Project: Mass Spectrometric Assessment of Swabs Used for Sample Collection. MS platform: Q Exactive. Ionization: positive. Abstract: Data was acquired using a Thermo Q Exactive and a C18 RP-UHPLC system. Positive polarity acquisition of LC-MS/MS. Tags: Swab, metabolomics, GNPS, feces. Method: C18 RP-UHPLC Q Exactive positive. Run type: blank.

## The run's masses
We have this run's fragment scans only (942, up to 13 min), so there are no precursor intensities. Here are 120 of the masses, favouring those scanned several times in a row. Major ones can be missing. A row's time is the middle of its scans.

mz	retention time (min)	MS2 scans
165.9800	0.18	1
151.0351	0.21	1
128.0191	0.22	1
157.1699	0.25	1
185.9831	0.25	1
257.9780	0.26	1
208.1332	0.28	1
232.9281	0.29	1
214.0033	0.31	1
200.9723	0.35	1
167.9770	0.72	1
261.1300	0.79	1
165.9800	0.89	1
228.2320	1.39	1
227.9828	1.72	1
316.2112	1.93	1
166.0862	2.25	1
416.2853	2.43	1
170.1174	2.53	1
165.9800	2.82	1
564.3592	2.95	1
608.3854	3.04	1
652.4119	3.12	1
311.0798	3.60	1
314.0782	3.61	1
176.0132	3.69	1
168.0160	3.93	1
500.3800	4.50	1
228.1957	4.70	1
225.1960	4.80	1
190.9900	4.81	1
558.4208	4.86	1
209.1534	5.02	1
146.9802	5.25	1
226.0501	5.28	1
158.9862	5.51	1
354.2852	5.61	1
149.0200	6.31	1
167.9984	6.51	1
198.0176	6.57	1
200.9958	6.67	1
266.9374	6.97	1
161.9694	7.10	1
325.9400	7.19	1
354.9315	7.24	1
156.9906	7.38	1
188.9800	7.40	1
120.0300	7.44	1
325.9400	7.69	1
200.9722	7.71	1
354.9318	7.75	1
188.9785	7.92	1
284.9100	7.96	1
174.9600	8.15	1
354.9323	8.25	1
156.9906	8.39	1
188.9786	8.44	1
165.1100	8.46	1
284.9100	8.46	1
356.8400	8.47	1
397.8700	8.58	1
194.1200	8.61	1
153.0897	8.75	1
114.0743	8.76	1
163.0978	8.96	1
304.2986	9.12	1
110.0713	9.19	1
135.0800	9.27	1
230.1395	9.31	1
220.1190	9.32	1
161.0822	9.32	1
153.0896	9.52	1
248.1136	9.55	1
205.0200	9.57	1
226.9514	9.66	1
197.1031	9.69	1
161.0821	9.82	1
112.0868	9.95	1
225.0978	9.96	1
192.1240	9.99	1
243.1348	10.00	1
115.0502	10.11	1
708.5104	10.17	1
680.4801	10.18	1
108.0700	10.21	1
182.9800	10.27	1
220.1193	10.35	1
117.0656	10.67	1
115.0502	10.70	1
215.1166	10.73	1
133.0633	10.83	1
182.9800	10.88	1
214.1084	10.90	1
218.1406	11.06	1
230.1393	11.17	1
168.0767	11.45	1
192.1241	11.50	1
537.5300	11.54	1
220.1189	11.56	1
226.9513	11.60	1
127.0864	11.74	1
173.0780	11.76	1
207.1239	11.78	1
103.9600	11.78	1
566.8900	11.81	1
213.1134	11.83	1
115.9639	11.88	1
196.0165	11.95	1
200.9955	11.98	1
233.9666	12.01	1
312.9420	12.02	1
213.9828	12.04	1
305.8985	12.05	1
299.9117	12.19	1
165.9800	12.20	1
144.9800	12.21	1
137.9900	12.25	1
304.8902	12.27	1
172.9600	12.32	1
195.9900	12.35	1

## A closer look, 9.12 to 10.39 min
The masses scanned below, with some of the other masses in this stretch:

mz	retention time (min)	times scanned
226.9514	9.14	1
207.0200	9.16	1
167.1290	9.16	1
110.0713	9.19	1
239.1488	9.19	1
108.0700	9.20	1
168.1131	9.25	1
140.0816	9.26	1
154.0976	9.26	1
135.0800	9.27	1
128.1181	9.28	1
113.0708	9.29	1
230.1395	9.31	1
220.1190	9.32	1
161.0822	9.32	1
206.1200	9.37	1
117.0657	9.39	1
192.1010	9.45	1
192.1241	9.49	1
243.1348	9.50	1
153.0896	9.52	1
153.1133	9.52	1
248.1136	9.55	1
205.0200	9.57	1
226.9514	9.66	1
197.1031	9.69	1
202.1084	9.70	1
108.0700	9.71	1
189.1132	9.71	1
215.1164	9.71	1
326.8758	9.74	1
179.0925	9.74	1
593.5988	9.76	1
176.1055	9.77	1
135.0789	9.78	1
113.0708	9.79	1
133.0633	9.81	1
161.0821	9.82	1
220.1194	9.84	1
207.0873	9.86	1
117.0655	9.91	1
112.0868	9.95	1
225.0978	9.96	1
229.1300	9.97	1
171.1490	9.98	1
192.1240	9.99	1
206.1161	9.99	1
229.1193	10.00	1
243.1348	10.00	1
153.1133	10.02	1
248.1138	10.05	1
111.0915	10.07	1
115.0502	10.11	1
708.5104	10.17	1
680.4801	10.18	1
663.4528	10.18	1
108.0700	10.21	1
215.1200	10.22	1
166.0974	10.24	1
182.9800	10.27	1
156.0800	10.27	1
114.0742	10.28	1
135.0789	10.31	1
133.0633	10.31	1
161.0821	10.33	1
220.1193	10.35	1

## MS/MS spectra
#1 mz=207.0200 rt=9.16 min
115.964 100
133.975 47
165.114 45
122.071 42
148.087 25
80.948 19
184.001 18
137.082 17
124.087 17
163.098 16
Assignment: No formula scored well. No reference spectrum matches.

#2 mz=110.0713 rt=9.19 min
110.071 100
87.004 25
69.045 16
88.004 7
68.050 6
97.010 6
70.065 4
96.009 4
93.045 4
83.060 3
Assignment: Tentative composition C5H8N3+. This spectrum alone may not be enough to confirm it.

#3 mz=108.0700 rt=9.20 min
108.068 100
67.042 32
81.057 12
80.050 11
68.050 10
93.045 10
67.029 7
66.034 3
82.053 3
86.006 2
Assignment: No formula scored well. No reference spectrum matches.

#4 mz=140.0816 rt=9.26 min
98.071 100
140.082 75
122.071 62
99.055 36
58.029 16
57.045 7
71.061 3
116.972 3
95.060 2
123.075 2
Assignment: Ion formula C6H10N3O+; adduct and structure open.
Fragment ions: 57.045 = C2H5N2+ (C4H5NO lost); 58.029 = C2H4NO+ (C4H6N2 lost); 98.071 = C4H8N3+ (C2H2O lost); 99.055 = C4H7N2O+ (C2H3N lost); 122.071 = C6H8N3+ (H2O lost); 140.082 = precursor

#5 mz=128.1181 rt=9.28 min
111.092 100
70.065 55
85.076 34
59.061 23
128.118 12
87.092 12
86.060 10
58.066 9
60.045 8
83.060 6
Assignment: Ion formula C6H14N3+; adduct and structure open.
Fragment ions: 58.066 = C3H8N+ (C3H6N2 lost); 59.061 = C2H7N2+ (C4H7N lost); 70.065 = C4H8N+ (C2H6N2 lost); 83.060 = C4H7N2+ (C2H7N lost); 85.076 = C4H9N2+ (C2H5N lost); 87.092 = C4H11N2+ (C2H3N lost); 111.092 = C6H11N2+ (NH3 lost); 128.118 = precursor

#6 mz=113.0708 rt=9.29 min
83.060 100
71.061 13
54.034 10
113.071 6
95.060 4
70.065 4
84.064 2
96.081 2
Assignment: Ion formula C5H9N2O+; adduct and structure open.
Fragment ions: 54.034 = C3H4N+ (C2H5NO lost); 71.061 = C3H7N2+ (C2H2O lost); 83.060 = C4H7N2+ (CH2O lost); 113.071 = precursor
Structure candidates for C5H8N2O [M+H]+, most likely first: 2H-pyrimidin-1-ylmethanol, OCN1C=CC=NC1 0.12; N#CCCN1COC1 (in silico) 0.03; other 0.85

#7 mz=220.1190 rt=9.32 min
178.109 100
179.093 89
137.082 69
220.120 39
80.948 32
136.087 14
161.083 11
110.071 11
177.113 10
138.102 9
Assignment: Ion formula C10H14N5O+; adduct and structure open.
Fragment ions: 110.071 = C5H8N3+ (C5H6N2O lost); 136.087 = C7H10N3+ (C3H4N2O lost); 137.082 = C6H9N4+ (C4H5NO lost); 138.102 = C7H12N3+ (C3H2N2O lost); 161.083 = C8H9N4+ (C2H5NO lost); 178.109 = C8H12N5+ (C2H2O lost); 179.093 = C8H11N4O+ (C2H3N lost); 220.120 = precursor

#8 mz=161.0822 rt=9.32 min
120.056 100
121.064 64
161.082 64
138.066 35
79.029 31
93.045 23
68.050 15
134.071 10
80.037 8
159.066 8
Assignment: Ion formula C8H9N4+; adduct and structure open.
Fragment ions: 68.050 = C4H6N+ (C4H3N3 lost); 79.029 = C4H3N2+ (C4H6N2 lost); 93.045 = C5H5N2+ (C3H4N2 lost); 120.056 = C6H6N3+ (C2H3N lost); 121.064 = C6H7N3+•; 134.071 = C7H8N3+ (HCN lost); 161.082 = precursor

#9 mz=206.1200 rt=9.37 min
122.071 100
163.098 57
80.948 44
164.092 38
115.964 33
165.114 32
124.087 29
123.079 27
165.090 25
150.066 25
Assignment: No formula scored well. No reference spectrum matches.

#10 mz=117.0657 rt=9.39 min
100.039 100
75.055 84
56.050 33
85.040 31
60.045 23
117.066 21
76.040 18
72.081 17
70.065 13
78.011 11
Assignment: C4H9N2O2+; most likely C4H8N2O2 as [M+H]+. No structure assigned.
Fragment ions: 56.050 = C3H6N+ (CH3NO2 lost); 60.045 = C2H6NO+ (C2H3NO lost); 75.055 = C2H7N2O+ (C2H2O lost); 76.040 = C2H6NO2+ (C2H3N lost); 85.040 = C3H5N2O+ (CH4O lost); 100.039 = C4H6NO2+ (NH3 lost); 117.066 = precursor

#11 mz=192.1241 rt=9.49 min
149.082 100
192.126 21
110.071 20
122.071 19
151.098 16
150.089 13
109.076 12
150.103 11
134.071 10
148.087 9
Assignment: Ion formula C9H14N5+; adduct and structure open.
Fragment ions: 109.076 = C6H9N2+ (C3H5N3 lost); 110.071 = C5H8N3+ (C4H6N2 lost); 122.071 = C6H8N3+ (C3H6N2 lost); 134.071 = C7H8N3+ (C2H6N2 lost); 148.087 = C8H10N3+ (CH4N2 lost); 149.082 = C7H9N4+ (C2H5N lost); 150.089 = C7H10N4+•; 150.103 = C8H12N3+ (CH2N2 lost); 151.098 = C7H11N4+ (C2H3N lost); 192.126 = precursor

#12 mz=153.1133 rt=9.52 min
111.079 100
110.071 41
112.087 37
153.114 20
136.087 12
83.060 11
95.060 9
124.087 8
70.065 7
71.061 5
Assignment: Ion formula C7H13N4+; adduct and structure open.
Fragment ions: 70.065 = C4H8N+ (C3H5N3 lost); 71.061 = C3H7N2+ (C4H6N2 lost); 83.060 = C4H7N2+ (C3H6N2 lost); 95.060 = C5H7N2+ (C2H6N2 lost); 110.071 = C5H8N3+ (C2H5N lost); 112.087 = C5H10N3+ (C2H3N lost); 124.087 = C6H10N3+ (CH3N lost); 136.087 = C7H10N3+ (NH3 lost); 153.114 = precursor

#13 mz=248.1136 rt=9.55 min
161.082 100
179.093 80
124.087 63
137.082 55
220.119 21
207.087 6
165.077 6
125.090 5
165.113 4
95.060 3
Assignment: Tentative composition C11H14N5O2+.
Fragment ions: 124.087 = C6H10N3+ (C5H4N2O2 lost); 137.082 = C6H9N4+ (C5H5NO2 lost); 161.082 = C8H9N4+ (C3H5NO2 lost); 165.077 = C7H9N4O+ (C4H5NO lost); 165.113 = C8H13N4+ (C3HNO2 lost); 179.093 = C8H11N4O+ (C3H3NO lost); 220.119 = C10H14N5O+ (CO lost)

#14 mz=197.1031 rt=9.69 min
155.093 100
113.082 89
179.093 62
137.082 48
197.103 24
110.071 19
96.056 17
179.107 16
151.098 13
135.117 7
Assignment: C8H13N4O2+; most likely C8H12N4O2 as [M+H]+. No structure assigned.
Fragment ions: 96.056 = C4H6N3+ (C4H7NO2 lost); 110.071 = C5H8N3+ (C3H5NO2 lost); 113.082 = C4H9N4+ (C4H4O2 lost); 137.082 = C6H9N4+ (C2H4O2 lost); 151.098 = C7H11N4+ (CH2O2 lost); 155.093 = C6H11N4O+ (C2H2O lost); 179.093 = C8H11N4O+ (H2O lost); 197.103 = precursor

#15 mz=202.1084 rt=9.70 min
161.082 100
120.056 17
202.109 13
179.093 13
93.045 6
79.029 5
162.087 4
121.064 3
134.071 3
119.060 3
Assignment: Ion formula C10H12N5+; adduct and structure open.
Fragment ions: 79.029 = C4H3N2+ (C6H9N3 lost); 93.045 = C5H5N2+ (C5H7N3 lost); 120.056 = C6H6N3+ (C4H6N2 lost); 161.082 = C8H9N4+ (C2H3N lost); 202.109 = precursor

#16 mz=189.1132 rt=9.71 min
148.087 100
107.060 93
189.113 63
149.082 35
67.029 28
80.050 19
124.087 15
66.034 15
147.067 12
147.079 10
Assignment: Ion formula C10H13N4+; adduct and structure open.
Fragment ions: 66.034 = C4H4N+ (C6H9N3 lost); 67.029 = C3H3N2+ (C7H10N2 lost); 80.050 = C5H6N+ (C5H7N3 lost); 107.060 = C6H7N2+ (C4H6N2 lost); 124.087 = C6H10N3+ (C4H3N lost); 147.067 = C7H7N4+ (C3H6 lost); 147.079 = C8H9N3+•; 148.087 = C8H10N3+ (C2H3N lost); 149.082 = C7H9N4+ (C3H4 lost); 189.113 = precursor

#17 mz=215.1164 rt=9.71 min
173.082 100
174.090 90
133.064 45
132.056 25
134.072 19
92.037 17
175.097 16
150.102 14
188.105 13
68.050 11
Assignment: Neutral losses: HCN to 188.105. No formula scored well. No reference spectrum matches.

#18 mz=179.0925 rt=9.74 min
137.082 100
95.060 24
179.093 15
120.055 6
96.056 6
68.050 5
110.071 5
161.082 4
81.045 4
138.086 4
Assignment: Ion formula C8H11N4O+; adduct and structure open.
Fragment ions: 68.050 = C4H6N+ (C4H5N3O lost); 95.060 = C5H7N2+ (C3H4N2O lost); 96.056 = C4H6N3+ (C4H5NO lost); 110.071 = C5H8N3+ (C3H3NO lost); 120.055 = C6H6N3+ (C2H5NO lost); 137.082 = C6H9N4+ (C2H2O lost); 179.093 = precursor

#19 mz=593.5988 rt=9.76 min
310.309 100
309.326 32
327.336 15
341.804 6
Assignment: Tentative composition C38H77N2O2+. This spectrum alone may not be enough to confirm it.

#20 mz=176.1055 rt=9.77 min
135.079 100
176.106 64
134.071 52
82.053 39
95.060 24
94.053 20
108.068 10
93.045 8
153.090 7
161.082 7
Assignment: No formula scored well. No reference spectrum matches.

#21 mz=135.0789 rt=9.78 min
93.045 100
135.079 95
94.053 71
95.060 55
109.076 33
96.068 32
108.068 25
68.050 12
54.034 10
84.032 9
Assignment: Neutral losses: HCN to 108.068. No formula scored well. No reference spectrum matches.

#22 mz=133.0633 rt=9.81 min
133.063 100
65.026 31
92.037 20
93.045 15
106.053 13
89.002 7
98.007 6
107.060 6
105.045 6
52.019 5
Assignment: Neutral losses: HCN to 106.053. No formula scored well. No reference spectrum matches.

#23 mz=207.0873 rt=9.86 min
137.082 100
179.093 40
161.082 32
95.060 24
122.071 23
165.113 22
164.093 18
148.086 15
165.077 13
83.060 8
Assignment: Tentative composition C9H11N4O2+. This spectrum alone may not be enough to confirm it.
Fragment ions: 83.060 = C4H7N2+ (C5H4N2O2 lost); 95.060 = C5H7N2+ (C4H4N2O2 lost); 122.071 = C6H8N3+ (C3H3NO2 lost); 137.082 = C6H9N4+ (C3H2O2 lost); 148.086 = C8H10N3+ (CHNO2 lost); 161.082 = C8H9N4+ (CH2O2 lost); 165.077 = C7H9N4O+ (C2H2O lost); 179.093 = C8H11N4O+ (CO lost)

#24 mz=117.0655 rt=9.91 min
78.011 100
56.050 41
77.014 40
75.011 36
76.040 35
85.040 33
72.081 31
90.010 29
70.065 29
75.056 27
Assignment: Ion formula C4H9N2O2+; adduct and structure open.

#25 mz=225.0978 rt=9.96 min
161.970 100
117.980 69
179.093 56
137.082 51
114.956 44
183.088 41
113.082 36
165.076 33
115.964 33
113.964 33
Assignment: Tentative composition C9H13N4O3+. This spectrum alone may not be enough to confirm it. Much of the strong signal is not assigned to this ion.

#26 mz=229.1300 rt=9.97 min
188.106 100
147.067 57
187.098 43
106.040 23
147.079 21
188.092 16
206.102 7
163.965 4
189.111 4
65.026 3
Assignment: No formula scored well. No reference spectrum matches.

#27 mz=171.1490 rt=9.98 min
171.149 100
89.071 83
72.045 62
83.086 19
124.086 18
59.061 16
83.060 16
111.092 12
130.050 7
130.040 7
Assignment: C9H19N2O+; most likely C9H18N2O as [M+H]+. No structure assigned.
Fragment ions: 59.061 = C2H7N2+ (C7H12O lost); 72.045 = C3H6NO+ (C6H13N lost); 83.060 = C4H7N2+ (C5H12O lost); 83.086 = C6H11+ (C3H8N2O lost); 89.071 = C3H9N2O+ (C6H10 lost); 111.092 = C6H11N2+ (C3H8O lost); 171.149 = precursor
Structure candidates for C9H18N2O [M+H]+, most likely first: 3-Cyclohexyl-1,1-dimethylurea, CN(C)C(=O)NC1CCCCC1 0.13; other 0.87

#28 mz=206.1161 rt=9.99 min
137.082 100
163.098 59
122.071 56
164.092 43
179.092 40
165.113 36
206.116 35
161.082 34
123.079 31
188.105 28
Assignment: Neutral losses: H2O to 188.105. No formula scored well. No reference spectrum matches.

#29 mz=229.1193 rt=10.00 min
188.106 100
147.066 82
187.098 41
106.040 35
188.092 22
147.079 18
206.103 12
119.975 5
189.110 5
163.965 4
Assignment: Tentative composition C11H13N6+.
Fragment ions: 106.040 = C5H4N3+ (C6H9N3 lost); 147.066 = C7H7N4+ (C4H6N2 lost); 147.079 = C8H9N3+•; 187.098 = C10H11N4+ (CH2N2 lost); 188.106 = C10H12N4+•

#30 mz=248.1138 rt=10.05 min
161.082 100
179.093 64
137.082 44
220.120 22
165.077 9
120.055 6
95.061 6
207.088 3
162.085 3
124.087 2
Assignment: Tentative composition C11H14N5O2+.
Fragment ions: 95.061 = C5H7N2+ (C6H7N3O2 lost); 120.055 = C6H6N3+ (C5H8N2O2 lost); 137.082 = C6H9N4+ (C5H5NO2 lost); 161.082 = C8H9N4+ (C3H5NO2 lost); 165.077 = C7H9N4O+ (C4H5NO lost); 179.093 = C8H11N4O+ (C3H3NO lost); 220.120 = C10H14N5O+ (CO lost)

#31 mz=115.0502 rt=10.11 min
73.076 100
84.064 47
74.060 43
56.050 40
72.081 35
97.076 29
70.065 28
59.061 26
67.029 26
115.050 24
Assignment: Tentative composition C4H7N2O2+. This spectrum alone may not be enough to confirm it. Much of the strong signal is not assigned to this ion.

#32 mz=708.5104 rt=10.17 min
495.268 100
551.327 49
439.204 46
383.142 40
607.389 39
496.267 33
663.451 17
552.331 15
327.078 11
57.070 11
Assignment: Ranked ion formulas (unconfirmed): C44H71NO4P+ 0.08. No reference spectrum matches.

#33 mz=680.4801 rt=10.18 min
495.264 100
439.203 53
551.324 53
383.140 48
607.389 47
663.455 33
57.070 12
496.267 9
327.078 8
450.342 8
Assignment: Likely Tris(2,4-di-tert-butylphenyl)phosphate, CC(C)(C)c1ccc(OP(=O)(Oc2ccc(C(C)(C)C)cc2C(C)(C)C)Oc2ccc(C(C)(C)C)cc2C(C)(C)C)c(C(C)(C)C)c1 (C42H63O4P, [M+NH4]+). Likely class: Organic phosphoric acids and derivatives.
Fragment ions: 57.070 = C4H9+ from *C(C)(C)C; 327.078 = C18H16O4P+; 383.140 = C22H24O4P+; 439.203 = C26H32O4P+; 495.264 = C30H40O4P+ (C12H27N lost); 607.389 = C38H56O4P+ (C4H11N lost); 663.455 = C42H64O4P+ (NH3 lost)
Structure candidates for C42H63O4P [M+NH4]+, most likely first: Tris(2,4-di-tert-butylphenyl)phosphate, CC(C)(C)c1ccc(OP(=O)(Oc2ccc(C(C)(C)C)cc2C(C)(C)C)Oc2ccc(C(C)(C)C)cc2C(C)(C)C)c(C(C)(C)C)c1 0.84; other 0.16

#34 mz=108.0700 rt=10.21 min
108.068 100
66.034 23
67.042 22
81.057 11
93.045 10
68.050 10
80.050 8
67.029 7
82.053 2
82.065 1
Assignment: No formula scored well. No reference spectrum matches.

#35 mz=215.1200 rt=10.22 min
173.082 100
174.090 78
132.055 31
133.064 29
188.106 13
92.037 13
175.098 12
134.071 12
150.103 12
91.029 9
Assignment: No formula scored well. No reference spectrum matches.

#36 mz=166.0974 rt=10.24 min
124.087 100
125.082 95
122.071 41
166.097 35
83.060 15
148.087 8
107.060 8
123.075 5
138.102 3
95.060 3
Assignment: C8H12N3O+; most likely C8H11N3O as [M+H]+. No structure assigned.
Fragment ions: 83.060 = C4H7N2+ (C4H5NO lost); 107.060 = C6H7N2+ (C2H5NO lost); 122.071 = C6H8N3+ (C2H4O lost); 124.087 = C6H10N3+ (C2H2O lost); 148.087 = C8H10N3+ (H2O lost); 166.097 = precursor
Structure candidates for C8H11N3O [M+H]+, most likely first: N-[(2-methylpyrimidin-4-yl)methyl]acetamide, CC(=O)NCc1ccnc(C)n1 0.05; CC(=O)Cc1cnc(C)nc1N (in silico) 0.05; Cc1ncc(CCC=O)c(N)n1 (in silico) 0.03; other 0.87

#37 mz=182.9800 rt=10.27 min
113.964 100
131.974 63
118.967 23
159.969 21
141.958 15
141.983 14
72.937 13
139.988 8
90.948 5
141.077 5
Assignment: Reads as iron adduct ion (FeC6H9NS+).

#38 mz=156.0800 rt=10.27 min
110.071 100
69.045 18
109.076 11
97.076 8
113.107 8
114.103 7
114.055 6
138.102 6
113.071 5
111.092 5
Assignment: No formula scored well. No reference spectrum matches.

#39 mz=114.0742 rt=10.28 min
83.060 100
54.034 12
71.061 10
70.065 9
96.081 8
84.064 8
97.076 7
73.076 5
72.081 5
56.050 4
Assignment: No formula scored well. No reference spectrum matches.

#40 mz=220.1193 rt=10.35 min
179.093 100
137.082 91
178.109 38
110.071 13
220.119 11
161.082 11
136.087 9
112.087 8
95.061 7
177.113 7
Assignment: Tentative composition C10H14N5O+. This spectrum alone may not be enough to confirm it.
Fragment ions: 95.061 = C5H7N2+ (C5H7N3O lost); 110.071 = C5H8N3+ (C5H6N2O lost); 112.087 = C5H10N3+ (C5H4N2O lost); 136.087 = C7H10N3+ (C3H4N2O lost); 137.082 = C6H9N4+ (C4H5NO lost); 161.082 = C8H9N4+ (C2H5NO lost); 178.109 = C8H12N5+ (C2H2O lost); 179.093 = C8H11N4O+ (C2H3N lost); 220.119 = precursor

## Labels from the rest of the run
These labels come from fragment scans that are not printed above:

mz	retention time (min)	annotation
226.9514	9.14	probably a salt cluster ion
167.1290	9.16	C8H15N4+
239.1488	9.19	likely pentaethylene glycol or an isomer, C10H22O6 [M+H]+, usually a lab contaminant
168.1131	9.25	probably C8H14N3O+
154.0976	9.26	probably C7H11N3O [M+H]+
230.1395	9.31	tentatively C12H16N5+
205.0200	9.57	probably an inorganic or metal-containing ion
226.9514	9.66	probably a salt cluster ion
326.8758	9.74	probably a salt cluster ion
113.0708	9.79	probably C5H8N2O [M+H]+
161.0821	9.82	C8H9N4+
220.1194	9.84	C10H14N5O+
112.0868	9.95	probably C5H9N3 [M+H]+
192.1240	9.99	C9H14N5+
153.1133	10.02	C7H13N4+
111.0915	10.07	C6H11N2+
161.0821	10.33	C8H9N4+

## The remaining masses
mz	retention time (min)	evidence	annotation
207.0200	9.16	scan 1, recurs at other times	unknown (perhaps background, or a peak's tail)
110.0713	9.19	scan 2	tentatively C5H8N3+
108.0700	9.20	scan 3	unknown
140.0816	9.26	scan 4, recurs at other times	C6H10N3O+ (perhaps background, or a peak's tail)
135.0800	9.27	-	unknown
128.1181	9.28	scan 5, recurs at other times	C6H14N3+ (perhaps background, or a peak's tail)
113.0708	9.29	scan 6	C5H9N2O+
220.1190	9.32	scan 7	C10H14N5O+
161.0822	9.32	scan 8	C8H9N4+
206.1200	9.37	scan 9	unknown
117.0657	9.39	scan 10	probably C4H8N2O2 [M+H]+
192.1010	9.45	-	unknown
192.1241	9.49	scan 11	C9H14N5+
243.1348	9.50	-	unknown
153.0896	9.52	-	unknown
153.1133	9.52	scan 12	C7H13N4+
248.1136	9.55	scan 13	tentatively C11H14N5O2+
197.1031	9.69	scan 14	probably C8H12N4O2 [M+H]+
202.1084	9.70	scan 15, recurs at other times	C10H12N5+ (perhaps background, or a peak's tail)
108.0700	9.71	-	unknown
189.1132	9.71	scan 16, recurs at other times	C10H13N4+ (perhaps background, or a peak's tail)
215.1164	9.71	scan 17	unknown
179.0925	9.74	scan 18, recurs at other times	C8H11N4O+ (perhaps background, or a peak's tail)
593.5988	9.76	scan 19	tentatively C38H77N2O2+
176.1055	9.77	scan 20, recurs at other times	unknown (perhaps background, or a peak's tail)
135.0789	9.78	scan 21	unknown
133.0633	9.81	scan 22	unknown
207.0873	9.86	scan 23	tentatively C9H11N4O2+
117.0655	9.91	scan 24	probably C4H9N2O2+
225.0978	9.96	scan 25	tentatively C9H13N4O3+ (the spectrum may be mixed)
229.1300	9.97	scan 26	unknown
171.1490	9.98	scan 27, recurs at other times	probably C9H18N2O [M+H]+ (perhaps background, or a peak's tail)
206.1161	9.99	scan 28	unknown
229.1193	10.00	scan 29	tentatively C11H13N6+
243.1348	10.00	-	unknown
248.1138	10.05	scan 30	tentatively C11H14N5O2+
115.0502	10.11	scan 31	tentatively C4H7N2O2+ (the spectrum may be mixed)
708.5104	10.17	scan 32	unknown
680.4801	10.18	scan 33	likely Tris(2,4-di-tert-butylphenyl)phosphate, C42H63O4P [M+NH4]+, usually a lab contaminant
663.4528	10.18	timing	probably [M+H]+ of the molecule that gives 680.4801 (likely Tris(2,4-di-tert-butylphenyl)phosphate), usually a lab contaminant
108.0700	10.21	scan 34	unknown
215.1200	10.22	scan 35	unknown
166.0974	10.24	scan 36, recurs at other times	probably C8H11N3O [M+H]+ (perhaps background, or a peak's tail)
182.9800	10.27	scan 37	probably an iron adduct ion
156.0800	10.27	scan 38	unknown
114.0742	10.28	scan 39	unknown
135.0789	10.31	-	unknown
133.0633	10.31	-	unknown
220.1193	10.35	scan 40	tentatively C10H14N5O+

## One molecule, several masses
- At 10.18 min, 2 masses probably come from one molecule, likely Tris(2,4-di-tert-butylphenyl)phosphate (C42H63O4P), usually a lab contaminant: 680.4801 [M+NH4]+ and 663.4528 [M+H]+.